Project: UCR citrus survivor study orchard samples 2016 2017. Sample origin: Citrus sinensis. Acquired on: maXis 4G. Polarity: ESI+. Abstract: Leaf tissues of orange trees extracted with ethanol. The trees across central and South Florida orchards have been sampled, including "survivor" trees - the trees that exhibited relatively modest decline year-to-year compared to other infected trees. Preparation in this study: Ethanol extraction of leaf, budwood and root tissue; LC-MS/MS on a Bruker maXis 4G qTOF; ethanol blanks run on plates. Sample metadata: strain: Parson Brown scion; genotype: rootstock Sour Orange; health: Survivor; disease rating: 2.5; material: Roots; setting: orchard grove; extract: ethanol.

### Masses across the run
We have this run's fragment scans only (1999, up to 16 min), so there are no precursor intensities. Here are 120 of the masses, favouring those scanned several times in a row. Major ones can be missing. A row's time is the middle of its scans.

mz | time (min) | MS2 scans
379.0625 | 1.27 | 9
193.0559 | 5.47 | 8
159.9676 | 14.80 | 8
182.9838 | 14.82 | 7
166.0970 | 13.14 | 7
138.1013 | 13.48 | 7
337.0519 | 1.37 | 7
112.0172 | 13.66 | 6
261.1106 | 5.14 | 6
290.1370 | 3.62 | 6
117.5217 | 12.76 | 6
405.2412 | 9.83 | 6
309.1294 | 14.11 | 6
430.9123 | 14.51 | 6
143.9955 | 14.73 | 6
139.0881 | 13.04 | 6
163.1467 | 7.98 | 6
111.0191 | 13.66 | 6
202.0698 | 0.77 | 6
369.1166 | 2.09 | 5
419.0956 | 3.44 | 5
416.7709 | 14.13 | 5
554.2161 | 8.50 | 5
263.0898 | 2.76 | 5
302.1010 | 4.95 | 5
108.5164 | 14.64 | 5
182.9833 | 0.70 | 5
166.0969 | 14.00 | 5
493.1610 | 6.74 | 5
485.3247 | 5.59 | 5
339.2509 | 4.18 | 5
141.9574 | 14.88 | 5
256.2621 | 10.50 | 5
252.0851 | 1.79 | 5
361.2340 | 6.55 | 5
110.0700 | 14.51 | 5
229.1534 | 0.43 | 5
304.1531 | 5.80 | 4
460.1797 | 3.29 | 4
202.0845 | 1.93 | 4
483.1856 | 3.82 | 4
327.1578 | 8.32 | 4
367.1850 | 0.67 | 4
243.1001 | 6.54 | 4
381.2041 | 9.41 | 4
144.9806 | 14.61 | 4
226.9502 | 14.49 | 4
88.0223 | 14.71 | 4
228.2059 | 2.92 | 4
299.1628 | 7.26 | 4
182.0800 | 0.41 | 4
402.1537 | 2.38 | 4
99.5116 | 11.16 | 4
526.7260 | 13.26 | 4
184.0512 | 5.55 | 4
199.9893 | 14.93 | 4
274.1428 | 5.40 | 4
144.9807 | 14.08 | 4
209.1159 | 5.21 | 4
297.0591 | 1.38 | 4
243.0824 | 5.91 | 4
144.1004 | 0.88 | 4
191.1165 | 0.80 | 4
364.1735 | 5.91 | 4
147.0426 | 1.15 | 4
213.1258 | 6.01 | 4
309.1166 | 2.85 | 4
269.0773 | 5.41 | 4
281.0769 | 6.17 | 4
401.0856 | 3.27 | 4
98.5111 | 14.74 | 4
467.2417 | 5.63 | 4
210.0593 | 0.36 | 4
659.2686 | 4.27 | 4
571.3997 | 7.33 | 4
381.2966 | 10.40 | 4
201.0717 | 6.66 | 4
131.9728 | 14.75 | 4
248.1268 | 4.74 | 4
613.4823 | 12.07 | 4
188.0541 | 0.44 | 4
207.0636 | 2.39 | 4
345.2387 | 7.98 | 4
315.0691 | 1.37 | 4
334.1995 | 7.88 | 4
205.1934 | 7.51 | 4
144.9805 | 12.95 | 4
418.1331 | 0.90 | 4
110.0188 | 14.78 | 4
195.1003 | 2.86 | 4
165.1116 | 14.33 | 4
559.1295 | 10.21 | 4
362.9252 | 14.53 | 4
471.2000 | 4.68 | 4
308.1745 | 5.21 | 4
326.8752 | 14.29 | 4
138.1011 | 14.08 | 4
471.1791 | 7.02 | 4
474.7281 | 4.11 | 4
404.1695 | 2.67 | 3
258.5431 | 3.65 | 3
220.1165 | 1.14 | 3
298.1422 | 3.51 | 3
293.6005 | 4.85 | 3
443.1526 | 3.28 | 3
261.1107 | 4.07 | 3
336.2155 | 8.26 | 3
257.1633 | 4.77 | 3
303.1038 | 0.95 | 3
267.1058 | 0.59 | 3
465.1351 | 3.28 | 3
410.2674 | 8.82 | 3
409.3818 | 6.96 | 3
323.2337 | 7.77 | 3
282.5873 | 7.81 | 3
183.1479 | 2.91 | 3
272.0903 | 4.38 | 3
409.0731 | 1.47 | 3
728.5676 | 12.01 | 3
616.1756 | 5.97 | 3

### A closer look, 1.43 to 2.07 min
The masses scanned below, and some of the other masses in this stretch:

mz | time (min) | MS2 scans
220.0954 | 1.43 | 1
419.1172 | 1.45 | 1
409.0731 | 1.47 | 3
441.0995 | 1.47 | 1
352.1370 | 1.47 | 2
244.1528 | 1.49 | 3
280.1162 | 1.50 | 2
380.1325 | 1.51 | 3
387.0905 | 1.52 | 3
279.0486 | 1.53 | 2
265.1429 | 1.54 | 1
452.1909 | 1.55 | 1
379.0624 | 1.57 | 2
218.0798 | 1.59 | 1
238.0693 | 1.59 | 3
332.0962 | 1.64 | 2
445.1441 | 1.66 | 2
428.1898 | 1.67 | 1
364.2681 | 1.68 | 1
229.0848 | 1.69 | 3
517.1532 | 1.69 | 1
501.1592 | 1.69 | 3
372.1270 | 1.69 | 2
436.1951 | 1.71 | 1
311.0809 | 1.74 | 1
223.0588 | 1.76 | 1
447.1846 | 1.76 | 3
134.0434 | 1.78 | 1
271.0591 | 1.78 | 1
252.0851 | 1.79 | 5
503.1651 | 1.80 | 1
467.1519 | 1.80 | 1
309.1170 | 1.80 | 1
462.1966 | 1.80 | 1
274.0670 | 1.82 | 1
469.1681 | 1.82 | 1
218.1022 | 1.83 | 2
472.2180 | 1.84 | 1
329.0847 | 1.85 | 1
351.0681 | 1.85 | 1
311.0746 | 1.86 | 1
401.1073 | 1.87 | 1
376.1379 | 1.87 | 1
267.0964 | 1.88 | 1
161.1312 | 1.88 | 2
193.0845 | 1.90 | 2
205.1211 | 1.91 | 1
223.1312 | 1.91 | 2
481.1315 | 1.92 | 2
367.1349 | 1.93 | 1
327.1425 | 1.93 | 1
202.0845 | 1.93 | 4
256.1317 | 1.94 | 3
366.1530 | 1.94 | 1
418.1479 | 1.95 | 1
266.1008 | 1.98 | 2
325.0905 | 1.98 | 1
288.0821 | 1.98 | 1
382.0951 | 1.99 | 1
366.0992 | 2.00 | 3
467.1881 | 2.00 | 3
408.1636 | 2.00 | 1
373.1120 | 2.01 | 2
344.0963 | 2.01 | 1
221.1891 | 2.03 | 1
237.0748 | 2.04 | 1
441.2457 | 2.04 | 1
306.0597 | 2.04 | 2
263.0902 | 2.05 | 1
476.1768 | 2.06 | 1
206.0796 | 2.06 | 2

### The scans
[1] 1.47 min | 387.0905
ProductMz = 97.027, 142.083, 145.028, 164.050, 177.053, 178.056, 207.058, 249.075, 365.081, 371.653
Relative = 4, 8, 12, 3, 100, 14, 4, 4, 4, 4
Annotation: C16H19O11+; most likely C16H18O11 as [M+H]+. No structure assigned. A better scan would help confirm this.
Annotated peaks:
m/z 145.028 C9H5O2+
m/z 177.053 C10H9O3+
Structure candidates for C16H18O11 [M+H]+, most likely first:
O-Feruloylgalactaric acid, COc1cc(C=CC(=O)OC(C(=O)O)C(O)C(O)C(O)C(=O)O)ccc1O (0.26)
other (0.74)

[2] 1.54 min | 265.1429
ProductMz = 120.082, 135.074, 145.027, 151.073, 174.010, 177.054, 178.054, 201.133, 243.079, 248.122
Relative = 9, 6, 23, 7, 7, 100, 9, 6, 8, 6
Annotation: C15H21O4+; most likely C15H20O4 as [M+H]+. No structure assigned. Class: Cinnamic acids and derivatives.
Annotated peaks:
m/z 145.027 C9H5O2+
m/z 151.073 C9H11O2+ (loss of C6H10O2)
m/z 177.054 C10H9O3+ (loss of C5H12O)
Structure candidates for C15H20O4 [M+H]+, most likely first:
CCC(C)COC(=O)C=Cc1ccc(O)c(OC)c1 (0.05)
COc1cc(C=CC(=O)OCCC(C)C)ccc1O (0.04)
pentyl 3-(4-hydroxy-3-methoxyphenyl)prop-2-enoate, CCCCCOC(=O)C=Cc1ccc(O)c(OC)c1 (0.04)
other (0.87)

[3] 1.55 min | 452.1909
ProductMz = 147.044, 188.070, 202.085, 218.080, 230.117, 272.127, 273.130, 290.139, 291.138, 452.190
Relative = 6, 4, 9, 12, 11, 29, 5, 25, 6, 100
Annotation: C22H30NO9+; most likely C22H29NO9 as [M+H]+. No structure assigned. Class: Quinolines and derivatives.
Annotated peaks:
m/z 147.044 C9H7O2+
m/z 188.070 C11H10NO2+
m/z 202.085 C12H12NO2+
m/z 218.080 C12H12NO3+
m/z 230.117 C14H16NO2+
m/z 272.127 C16H18NO3+ (loss of C6H12O6)
m/z 452.190 C22H30NO9+ precursor

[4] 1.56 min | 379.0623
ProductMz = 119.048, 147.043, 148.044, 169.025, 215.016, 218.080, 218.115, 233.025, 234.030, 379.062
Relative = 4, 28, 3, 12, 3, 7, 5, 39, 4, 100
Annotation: Tentatively Coumaroyl + C6H9O8, O=C(C=Cc1ccc(O)cc1)OC(C(=O)O)C(O)C(O)C(O)C(=O)O (C15H16O10, [M+Na]+).
Annotated peaks:
m/z 119.048 C8H7O+
m/z 147.043 C9H7O2+
m/z 169.025 C9H6NaO2+
m/z 379.062 C15H16NaO10+ precursor
Structure candidates for C15H16O10 [M+Na]+, most likely first:
Coumaroyl + C6H9O8, O=C(C=Cc1ccc(O)cc1)OC(C(=O)O)C(O)C(O)C(O)C(=O)O (0.63)
other (0.37)

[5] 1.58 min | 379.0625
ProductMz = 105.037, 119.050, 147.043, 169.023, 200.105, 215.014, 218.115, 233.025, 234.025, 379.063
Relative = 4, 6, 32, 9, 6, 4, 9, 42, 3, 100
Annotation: [M+Na]+ of C15H16O10; a weak lead is Coumaroyl + C6H9O8, O=C(C=Cc1ccc(O)cc1)OC(C(=O)O)C(O)C(O)C(O)C(=O)O or something close to it. A better scan would help confirm this.
Annotated peaks:
m/z 147.043 C9H7O2+
m/z 169.023 C9H6NaO2+
m/z 215.014 C6H8NaO7+ (loss of C9H8O3)
m/z 233.025 C6H10NaO8+ (loss of C9H6O2)
m/z 379.063 C15H16NaO10+ precursor
Structure candidates for C15H16O10 [M+Na]+, most likely first:
Coumaroyl + C6H9O8, O=C(C=Cc1ccc(O)cc1)OC(C(=O)O)C(O)C(O)C(O)C(=O)O (0.22)
other (0.78)

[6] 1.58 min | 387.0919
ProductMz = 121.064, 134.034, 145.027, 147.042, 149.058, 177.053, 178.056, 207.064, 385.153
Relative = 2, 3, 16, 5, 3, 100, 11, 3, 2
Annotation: C16H19O11+; most likely C16H18O11 as [M+H]+. No structure assigned.
Annotated peaks:
m/z 145.027 C9H5O2+
m/z 147.042 C9H7O2+
m/z 177.053 C10H9O3+

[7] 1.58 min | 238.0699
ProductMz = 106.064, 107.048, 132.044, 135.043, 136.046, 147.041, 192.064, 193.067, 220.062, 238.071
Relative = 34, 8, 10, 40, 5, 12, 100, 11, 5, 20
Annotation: [M+H]+ of C11H11NO5, probably 3-[[carboxy(phenyl)methyl]amino]-3-oxopropanoic acid, O=C(O)CC(=O)NC(C(=O)O)c1ccccc1. Class: Carboxylic acids and derivatives.
Annotated peaks:
m/z 106.064 C7H8N+ (loss of C4H4O5)
m/z 107.048 C7H7O+ (loss of C4H5NO4)
m/z 132.044 C8H6NO+ (loss of C3H6O4)
m/z 135.043 C8H7O2+ (*C(C(=O)O)c1ccccc1)
m/z 147.041 C9H7O2+ (loss of C2H5NO3)
m/z 192.064 C10H10NO3+ (loss of CH2O2)
m/z 238.071 C11H12NO5+ precursor
Structure candidates for C11H11NO5 [M+H]+, most likely first:
3-[[carboxy(phenyl)methyl]amino]-3-oxopropanoic acid, O=C(O)CC(=O)NC(C(=O)O)c1ccccc1 (0.72)
other (0.28)

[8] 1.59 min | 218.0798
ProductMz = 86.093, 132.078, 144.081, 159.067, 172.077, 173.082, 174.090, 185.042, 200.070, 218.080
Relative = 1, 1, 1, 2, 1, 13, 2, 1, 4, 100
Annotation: Composition C12H12NO3+; not identified further. Class: Quinolines and derivatives.
Annotated peaks:
m/z 144.081 C10H10N+ (loss of C2H2O3)
m/z 174.090 C11H12NO+ (loss of CO2)
m/z 200.070 C12H10NO2+ (loss of H2O)
m/z 218.080 C12H12NO3+ precursor

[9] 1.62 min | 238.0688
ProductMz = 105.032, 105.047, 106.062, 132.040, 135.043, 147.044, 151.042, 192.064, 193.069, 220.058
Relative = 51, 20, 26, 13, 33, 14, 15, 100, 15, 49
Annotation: Tentatively 3-[[carboxy(phenyl)methyl]amino]-3-oxopropanoic acid, O=C(O)CC(=O)NC(C(=O)O)c1ccccc1 (C11H11NO5, [M+H]+). Class: Carboxylic acids and derivatives. A better scan would help confirm this.
Annotated peaks:
m/z 105.032 C7H5O+ (loss of C4H7NO4)
m/z 135.043 C8H7O2+ (loss of C3H5NO3)
m/z 192.064 C10H10NO3+ (loss of CH2O2)
m/z 220.058 C11H10NO4+ (loss of H2O)
Structure candidates for C11H11NO5 [M+H]+, most likely first:
3-[[carboxy(phenyl)methyl]amino]-3-oxopropanoic acid, O=C(O)CC(=O)NC(C(=O)O)c1ccccc1 (0.67)
other (0.33)

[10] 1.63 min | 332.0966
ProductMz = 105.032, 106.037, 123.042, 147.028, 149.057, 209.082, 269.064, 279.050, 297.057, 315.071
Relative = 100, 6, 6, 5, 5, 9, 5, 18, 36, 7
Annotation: C13H18NO9+; most likely C13H14O9 as [M+NH4]+. No structure assigned.
Annotated peaks:
m/z 105.032 C7H5O+
m/z 123.042 C7H7O2+
m/z 147.028 C5H7O5+ (loss of C8H11NO4)
m/z 149.057 C9H9O2+ (loss of C4H9NO7)
m/z 269.064 C12H13O7+ (loss of CH5NO2)
m/z 297.057 C13H13O8+ (loss of H2O + NH3)
Structure candidates for C13H14O9 [M+NH4]+, most likely first:
2-benzoyloxy-3,4,5-trihydroxyhexanedioic acid, O=C(OC(C(=O)O)C(O)C(O)C(O)C(=O)O)c1ccccc1 (0.50)
O=C(OC(C(O)C(=O)O)C(O)C(O)C(=O)O)c1ccccc1 (in silico) (0.04)
other (0.46)

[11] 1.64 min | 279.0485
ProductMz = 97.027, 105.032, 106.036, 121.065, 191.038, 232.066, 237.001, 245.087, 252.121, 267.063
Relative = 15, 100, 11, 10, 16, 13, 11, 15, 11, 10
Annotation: Tentative composition C13H11O7+. A better scan would help confirm this.
Annotated peaks:
m/z 97.027 C5H5O2+ (loss of C8H6O5)
m/z 105.032 C7H5O+ (loss of C6H6O6)

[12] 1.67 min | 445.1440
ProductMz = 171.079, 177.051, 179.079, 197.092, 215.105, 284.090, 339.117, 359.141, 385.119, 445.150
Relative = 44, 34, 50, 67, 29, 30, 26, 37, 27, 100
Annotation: Mass differences fit C2H4O2 to 385.119, C3H2O3 to 359.141. No confident formula. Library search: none.

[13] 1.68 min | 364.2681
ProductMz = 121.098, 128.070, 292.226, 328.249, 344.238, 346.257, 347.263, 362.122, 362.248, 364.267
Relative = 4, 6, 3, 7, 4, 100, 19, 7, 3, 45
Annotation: C18H38NO6+; most likely C18H37NO6 as [M+H]+. No structure assigned.
Annotated peaks:
m/z 128.070 C6H10NO2+
m/z 346.257 C18H36NO5+ (loss of H2O)
m/z 364.267 C18H38NO6+ precursor
Structure candidates for C18H37NO6 [M+H]+, most likely first:
OCCCC(O)CCCCCCCCC(O)C1NC(CO)C(O)C1O (0.11)
OCCCC(O)C(O)CCCCCCCCC1NC(CO)C(O)C1O (0.04)
OCCCCC(O)CCCCCCCC(O)C1NC(CO)C(O)C1O (in silico) (0.04)
other (0.81)

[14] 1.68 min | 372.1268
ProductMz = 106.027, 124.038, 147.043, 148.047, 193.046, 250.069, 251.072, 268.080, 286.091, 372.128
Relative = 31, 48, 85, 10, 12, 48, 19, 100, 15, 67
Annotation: C16H22NO9+; most likely C16H21NO9 as [M+H]+. No structure assigned.
Annotated peaks:
m/z 106.027 C6H4NO+
m/z 124.038 C6H6NO2+
m/z 147.043 C9H7O2+
m/z 250.069 C12H12NO5+ (loss of C4H10O4)
m/z 268.080 C12H14NO6+ (loss of C4H8O3)
m/z 286.091 C12H16NO7+ (loss of C4H6O2)
m/z 372.128 C16H22NO9+ precursor
Structure candidates for C16H21NO9 [M+H]+, most likely first:
CC(C)(OC1OC(COC(=O)c2cccnc2)C(O)C(O)C1O)C(=O)O (in silico) (0.13)
other (0.87)

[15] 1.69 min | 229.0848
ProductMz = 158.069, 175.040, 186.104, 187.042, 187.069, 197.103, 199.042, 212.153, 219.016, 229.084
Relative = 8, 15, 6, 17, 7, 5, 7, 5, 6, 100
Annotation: Tentative composition C14H13O3+. A better scan would help confirm this.

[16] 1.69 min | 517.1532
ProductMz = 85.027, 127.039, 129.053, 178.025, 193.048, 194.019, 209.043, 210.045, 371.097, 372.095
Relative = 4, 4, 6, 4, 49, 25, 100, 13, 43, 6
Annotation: C22H29O14+; most likely C22H28O14 as [M+H]+. No structure assigned.
Annotated peaks:
m/z 85.027 C4H5O2+
m/z 129.053 C6H9O3+
m/z 193.048 C10H9O4+
m/z 209.043 C10H9O5+
m/z 371.097 C16H19O10+ (loss of C6H10O4)

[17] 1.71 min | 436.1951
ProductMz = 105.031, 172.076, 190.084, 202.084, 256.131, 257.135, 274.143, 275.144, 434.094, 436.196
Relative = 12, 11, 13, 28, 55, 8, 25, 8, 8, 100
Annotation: C22H30NO8+; most likely C22H29NO8 as [M+H]+. No structure assigned. Class: Quinolines and derivatives.
Annotated peaks:
m/z 190.084 C11H12NO2+
m/z 202.084 C12H12NO2+
m/z 256.131 C16H18NO2+ (loss of C6H12O6)
m/z 274.143 C16H20NO3+ (loss of C6H10O5)
m/z 436.196 C22H30NO8+ precursor

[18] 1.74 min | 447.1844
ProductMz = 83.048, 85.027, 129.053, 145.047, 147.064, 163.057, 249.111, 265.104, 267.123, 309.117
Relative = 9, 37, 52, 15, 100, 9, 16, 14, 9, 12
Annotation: C20H31O11+; most likely C20H30O11 as [M+H]+. No structure assigned.
Annotated peaks:
m/z 83.048 C5H7O+
m/z 85.027 C4H5O2+
m/z 129.053 C6H9O3+
m/z 145.047 C6H9O4+
m/z 147.064 C6H11O4+
m/z 163.057 C6H11O5+
m/z 249.111 C14H17O4+ (loss of C6H14O7)
m/z 265.104 C14H17O5+ (loss of C6H14O6)
m/z 267.123 C14H19O5+ (loss of C6H12O6)
m/z 309.117 C12H21O9+ (loss of C8H10O2)

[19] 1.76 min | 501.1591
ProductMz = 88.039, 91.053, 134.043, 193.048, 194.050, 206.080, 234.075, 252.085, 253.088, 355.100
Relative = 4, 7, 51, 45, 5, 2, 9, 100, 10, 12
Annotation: Composition C22H29O13+; not identified further. A better scan would help confirm this.

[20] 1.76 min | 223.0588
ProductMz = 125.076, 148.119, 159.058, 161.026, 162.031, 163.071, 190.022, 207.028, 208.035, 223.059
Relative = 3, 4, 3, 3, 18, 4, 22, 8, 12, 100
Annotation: C11H11O5+; most likely C11H10O5 as [M+H]+. No structure assigned.

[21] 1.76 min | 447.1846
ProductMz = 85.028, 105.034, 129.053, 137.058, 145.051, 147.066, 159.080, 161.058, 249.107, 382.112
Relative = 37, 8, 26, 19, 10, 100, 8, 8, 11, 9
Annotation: C20H31O11+; most likely C20H30O11 as [M+H]+. No structure assigned.

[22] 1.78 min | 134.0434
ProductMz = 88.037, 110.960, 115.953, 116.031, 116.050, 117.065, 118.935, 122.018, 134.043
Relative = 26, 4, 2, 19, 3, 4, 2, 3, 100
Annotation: Tentative composition C4H8NO4+. A better scan would help confirm this.

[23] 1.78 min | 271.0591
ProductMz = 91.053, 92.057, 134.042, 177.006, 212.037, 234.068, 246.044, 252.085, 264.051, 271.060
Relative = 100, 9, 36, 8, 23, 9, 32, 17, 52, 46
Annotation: By mass alone: 91.053 C7H7+. Commonly read as 91.053 (benzyl or tropylium), though other structures fit. No confident formula. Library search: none.

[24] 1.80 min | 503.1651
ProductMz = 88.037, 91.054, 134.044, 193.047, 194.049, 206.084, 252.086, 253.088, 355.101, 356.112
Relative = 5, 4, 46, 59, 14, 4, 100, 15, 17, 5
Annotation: Composition C24H27N2O10+; not identified further.
Annotated peaks:
m/z 88.037 C3H6NO2+
m/z 91.054 C7H7+
m/z 134.044 C4H8NO4+
m/z 193.047 C10H9O4+
m/z 252.086 C12H14NO5+

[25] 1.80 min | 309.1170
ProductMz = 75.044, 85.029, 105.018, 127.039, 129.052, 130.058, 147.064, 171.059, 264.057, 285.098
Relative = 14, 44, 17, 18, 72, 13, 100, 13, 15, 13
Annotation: Composition C12H21O9+; not identified further.
Annotated peaks:
m/z 75.044 C3H7O2+
m/z 85.029 C4H5O2+
m/z 105.018 C3H5O4+
m/z 129.052 C6H9O3+ (loss of C6H12O6)
m/z 147.064 C6H11O4+ (loss of C6H10O5)
Structure candidates, most likely first:
Neohesperidose, CC1OC(OC2C(O)OC(CO)C(O)C2O)C(O)C(O)C1O as [M+H-H2O]+ (0.24)
CC1(C(=O)O)OC1CCOC1OC(CO)C(O)C(O)C1O as [M+H]+ (0.04)
OCC1OC(OC2C3COC2C(O)CO3)C(O)C(O)C1O as [M+H]+ (0.03)
other (0.69)

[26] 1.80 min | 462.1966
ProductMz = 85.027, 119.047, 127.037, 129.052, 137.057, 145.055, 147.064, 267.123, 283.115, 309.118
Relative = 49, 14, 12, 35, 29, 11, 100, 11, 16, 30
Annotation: Composition C20H32NO11+; not identified further.
Annotated peaks:
m/z 85.027 C4H5O2+
m/z 119.047 C8H7O+
m/z 127.037 C6H7O3+
m/z 137.057 C8H9O2+
m/z 147.064 C6H11O4+
m/z 283.115 C14H19O6+ (loss of C6H13NO5)

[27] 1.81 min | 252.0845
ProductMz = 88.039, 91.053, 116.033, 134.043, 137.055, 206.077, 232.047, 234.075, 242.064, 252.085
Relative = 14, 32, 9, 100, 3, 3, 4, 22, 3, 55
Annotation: Level 3: C12H13NO5 | [M+H]+ | Phenylacetylaspartic acid or isomer | c1cccc(CC(=O)NC(CC(=O)O)C(=O)O)c1. Class: Organic acids and derivatives / Carboxylic acids and derivatives.
Annotated peaks:
m/z 88.039 C3H6NO2+ (loss of C9H8O3)
m/z 91.053 C7H7+ (loss of C5H7NO5)
m/z 116.033 C4H6NO3+ (loss of C8H8O2)
m/z 134.043 C4H8NO4+ (loss of C8H6O)
m/z 234.075 C12H12NO4+ (loss of H2O)
m/z 252.085 C12H14NO5+ precursor

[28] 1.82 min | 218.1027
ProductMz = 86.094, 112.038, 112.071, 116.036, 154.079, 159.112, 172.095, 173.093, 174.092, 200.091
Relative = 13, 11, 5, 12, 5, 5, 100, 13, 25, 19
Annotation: Tentative composition C9H16NO5+. Class: Carboxylic acids and derivatives.
Annotated peaks:
m/z 112.038 C5H6NO2+ (loss of C4H10O3)
m/z 172.095 C8H14NO3+ (loss of CH2O2)
m/z 200.091 C9H14NO4+ (loss of H2O)
Structure candidates for C9H15NO5 [M+H]+, most likely first:
2-[(2-carboxyacetyl)amino]-4-methylpentanoic acid, CC(C)CC(NC(=O)CC(=O)O)C(=O)O (in silico) (0.11)
other (0.89)

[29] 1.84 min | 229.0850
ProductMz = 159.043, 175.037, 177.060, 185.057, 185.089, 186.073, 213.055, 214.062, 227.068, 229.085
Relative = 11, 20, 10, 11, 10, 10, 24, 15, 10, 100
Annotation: Tentative composition C14H13O3+.

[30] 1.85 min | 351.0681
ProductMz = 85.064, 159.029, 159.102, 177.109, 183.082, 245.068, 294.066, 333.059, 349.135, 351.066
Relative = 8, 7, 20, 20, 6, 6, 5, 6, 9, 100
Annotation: Tentative composition C14H16NaO9+. This ion alone may not settle the call.

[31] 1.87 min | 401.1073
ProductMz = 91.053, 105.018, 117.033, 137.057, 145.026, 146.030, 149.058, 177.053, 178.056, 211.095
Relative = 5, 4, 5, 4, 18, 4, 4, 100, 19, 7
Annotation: C17H21O11+; most likely C17H20O11 as [M+H]+. No structure assigned.
Annotated peaks:
m/z 91.053 C7H7+
m/z 117.033 C8H5O+
m/z 145.026 C9H5O2+
m/z 149.058 C9H9O2+
m/z 177.053 C10H9O3+
m/z 211.095 C11H15O4+ (loss of C6H6O7)

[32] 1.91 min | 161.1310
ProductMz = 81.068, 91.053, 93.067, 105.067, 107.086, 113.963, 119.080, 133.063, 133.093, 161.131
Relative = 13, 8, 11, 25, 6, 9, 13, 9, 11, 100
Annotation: Possibly a dimer of the ion at 81.068. Mass differences fit C4H8 to 105.067, C5H8 to 93.067. By mass alone: 91.053 C7H7+. Commonly read as 91.053 (benzyl or tropylium), though other structures fit. No confident formula. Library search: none.

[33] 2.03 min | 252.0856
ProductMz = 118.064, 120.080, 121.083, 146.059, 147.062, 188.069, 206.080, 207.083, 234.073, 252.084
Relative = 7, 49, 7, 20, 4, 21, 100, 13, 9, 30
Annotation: [M+H]+ of C12H13NO5, probably n-carboxyacetyl-d-phenylalanine, O=C(O)CC(=O)NC(Cc1ccccc1)C(=O)O. Class: Carboxylic acids and derivatives.
Annotated peaks:
m/z 118.064 C8H8N+ (loss of C4H6O5)
m/z 120.080 C8H10N+ phenylalanine immonium
m/z 146.059 C9H8NO+ (loss of C3H6O4)
m/z 188.069 C11H10NO2+ (loss of CH2O2 + H2O)
m/z 206.080 C11H12NO3+ (loss of CH2O2)
m/z 234.073 C12H12NO4+ (loss of H2O)
m/z 252.084 C12H14NO5+ precursor
Structure candidates for C12H13NO5 [M+H]+, most likely first:
n-carboxyacetyl-d-phenylalanine, O=C(O)CC(=O)NC(Cc1ccccc1)C(=O)O (0.73)
other (0.27)

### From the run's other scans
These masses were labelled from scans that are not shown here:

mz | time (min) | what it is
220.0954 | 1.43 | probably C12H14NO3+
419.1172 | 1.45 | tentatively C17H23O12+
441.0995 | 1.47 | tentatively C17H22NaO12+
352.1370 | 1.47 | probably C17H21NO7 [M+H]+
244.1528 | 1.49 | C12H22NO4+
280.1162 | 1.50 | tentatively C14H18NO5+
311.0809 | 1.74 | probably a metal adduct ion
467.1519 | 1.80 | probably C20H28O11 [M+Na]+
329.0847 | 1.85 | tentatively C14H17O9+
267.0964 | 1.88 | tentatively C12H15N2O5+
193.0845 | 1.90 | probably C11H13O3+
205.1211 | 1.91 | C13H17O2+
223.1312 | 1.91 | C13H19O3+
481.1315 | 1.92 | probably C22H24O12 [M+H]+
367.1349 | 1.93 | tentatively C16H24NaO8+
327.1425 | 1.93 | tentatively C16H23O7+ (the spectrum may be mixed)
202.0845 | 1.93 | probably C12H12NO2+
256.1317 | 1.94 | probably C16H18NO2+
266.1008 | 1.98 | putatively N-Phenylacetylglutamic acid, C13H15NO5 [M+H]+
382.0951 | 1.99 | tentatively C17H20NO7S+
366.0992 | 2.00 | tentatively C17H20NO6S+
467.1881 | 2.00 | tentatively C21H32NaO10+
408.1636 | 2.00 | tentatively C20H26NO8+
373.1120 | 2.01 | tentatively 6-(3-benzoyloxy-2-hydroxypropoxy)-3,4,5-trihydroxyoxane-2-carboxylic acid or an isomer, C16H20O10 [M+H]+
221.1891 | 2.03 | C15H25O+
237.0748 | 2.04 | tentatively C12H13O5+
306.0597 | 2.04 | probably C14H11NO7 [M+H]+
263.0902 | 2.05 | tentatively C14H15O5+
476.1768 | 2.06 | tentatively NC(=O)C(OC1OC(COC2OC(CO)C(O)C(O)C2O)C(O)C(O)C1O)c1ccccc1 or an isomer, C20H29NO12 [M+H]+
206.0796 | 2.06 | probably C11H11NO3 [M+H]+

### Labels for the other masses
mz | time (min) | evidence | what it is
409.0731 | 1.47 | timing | probably [M+Na]+ of the molecule that gives 387.0905 (C16H18O11)
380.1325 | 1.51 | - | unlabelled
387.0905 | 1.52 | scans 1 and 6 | probably C16H18O11 [M+H]+
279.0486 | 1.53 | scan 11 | tentatively C13H11O7+
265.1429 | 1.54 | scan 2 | probably C15H20O4 [M+H]+
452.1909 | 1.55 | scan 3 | probably C22H29NO9 [M+H]+
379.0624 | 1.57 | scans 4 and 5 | tentatively Coumaroyl + C6H9O8, C15H16O10 [M+Na]+
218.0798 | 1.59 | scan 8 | C12H12NO3+
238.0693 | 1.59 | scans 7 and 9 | likely 3-[[carboxy(phenyl)methyl]amino]-3-oxopropanoic acid, C11H11NO5 [M+H]+
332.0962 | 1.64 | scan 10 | probably C13H14O9 [M+NH4]+
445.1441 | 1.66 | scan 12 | unlabelled
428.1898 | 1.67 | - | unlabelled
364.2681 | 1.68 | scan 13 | probably C18H37NO6 [M+H]+
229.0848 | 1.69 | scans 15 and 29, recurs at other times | tentatively C14H13O3+ (perhaps background, or a peak's tail)
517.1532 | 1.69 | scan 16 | probably C22H28O14 [M+H]+
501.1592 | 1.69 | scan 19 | probably C22H29O13+
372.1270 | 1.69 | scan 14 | probably C16H21NO9 [M+H]+
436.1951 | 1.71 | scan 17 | probably C22H29NO8 [M+H]+
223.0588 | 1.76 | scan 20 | probably C11H10O5 [M+H]+
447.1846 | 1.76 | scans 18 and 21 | probably C20H30O11 [M+H]+
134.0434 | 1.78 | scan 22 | tentatively C4H8NO4+
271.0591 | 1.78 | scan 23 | unlabelled
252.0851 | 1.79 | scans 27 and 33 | likely n-carboxyacetyl-d-phenylalanine, C12H13NO5 [M+H]+
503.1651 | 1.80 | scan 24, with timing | probably [2M+H]+ of the molecule that gives 252.0851 (likely n-carboxyacetyl-d-phenylalanine)
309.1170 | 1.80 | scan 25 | C12H21O9+
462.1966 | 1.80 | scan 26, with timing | probably [M+NH4]+ of the molecule that gives 467.1519 (C20H28O11)
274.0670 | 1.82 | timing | probably [M+Na]+ of the molecule that gives 252.0851 (likely n-carboxyacetyl-d-phenylalanine)
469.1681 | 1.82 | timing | probably [M+Na]+ of the molecule that gives 447.1846 (C20H30O11)
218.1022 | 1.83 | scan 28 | tentatively C9H16NO5+
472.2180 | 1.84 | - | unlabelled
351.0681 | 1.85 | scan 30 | tentatively C14H16NaO9+
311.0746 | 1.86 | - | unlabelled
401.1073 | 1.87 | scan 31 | probably C17H20O11 [M+H]+
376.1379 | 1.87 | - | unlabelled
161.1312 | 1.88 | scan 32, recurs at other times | unlabelled (perhaps background, or a peak's tail)
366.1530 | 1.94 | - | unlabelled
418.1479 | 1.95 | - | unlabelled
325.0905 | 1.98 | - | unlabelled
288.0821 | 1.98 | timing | probably [M+Na]+ of the molecule that gives 266.1008 (putatively N-Phenylacetylglutamic acid)
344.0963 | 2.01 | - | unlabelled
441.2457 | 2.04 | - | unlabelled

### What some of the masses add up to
- At 1.52 min, 2 masses probably come from one molecule, C16H18O11: 387.0905 [M+H]+ and 409.0731 [M+Na]+.
- At 1.76 min, 2 masses probably come from one molecule, C20H30O11: 447.1846 [M+H]+ and 469.1681 [M+Na]+.
- At 1.79 min, 3 masses probably come from one molecule, likely n-carboxyacetyl-d-phenylalanine (C12H13NO5): 252.0851 [M+H]+, 274.0670 [M+Na]+ and 503.1651 [2M+H]+.
- At 1.80 min, 2 masses probably come from one molecule, C20H28O11: 467.1519 [M+Na]+ and 462.1966 [M+NH4]+.
- At 1.98 min, 2 masses probably come from one molecule, putatively N-Phenylacetylglutamic acid (C13H15NO5): 266.1008 [M+H]+ and 288.0821 [M+Na]+.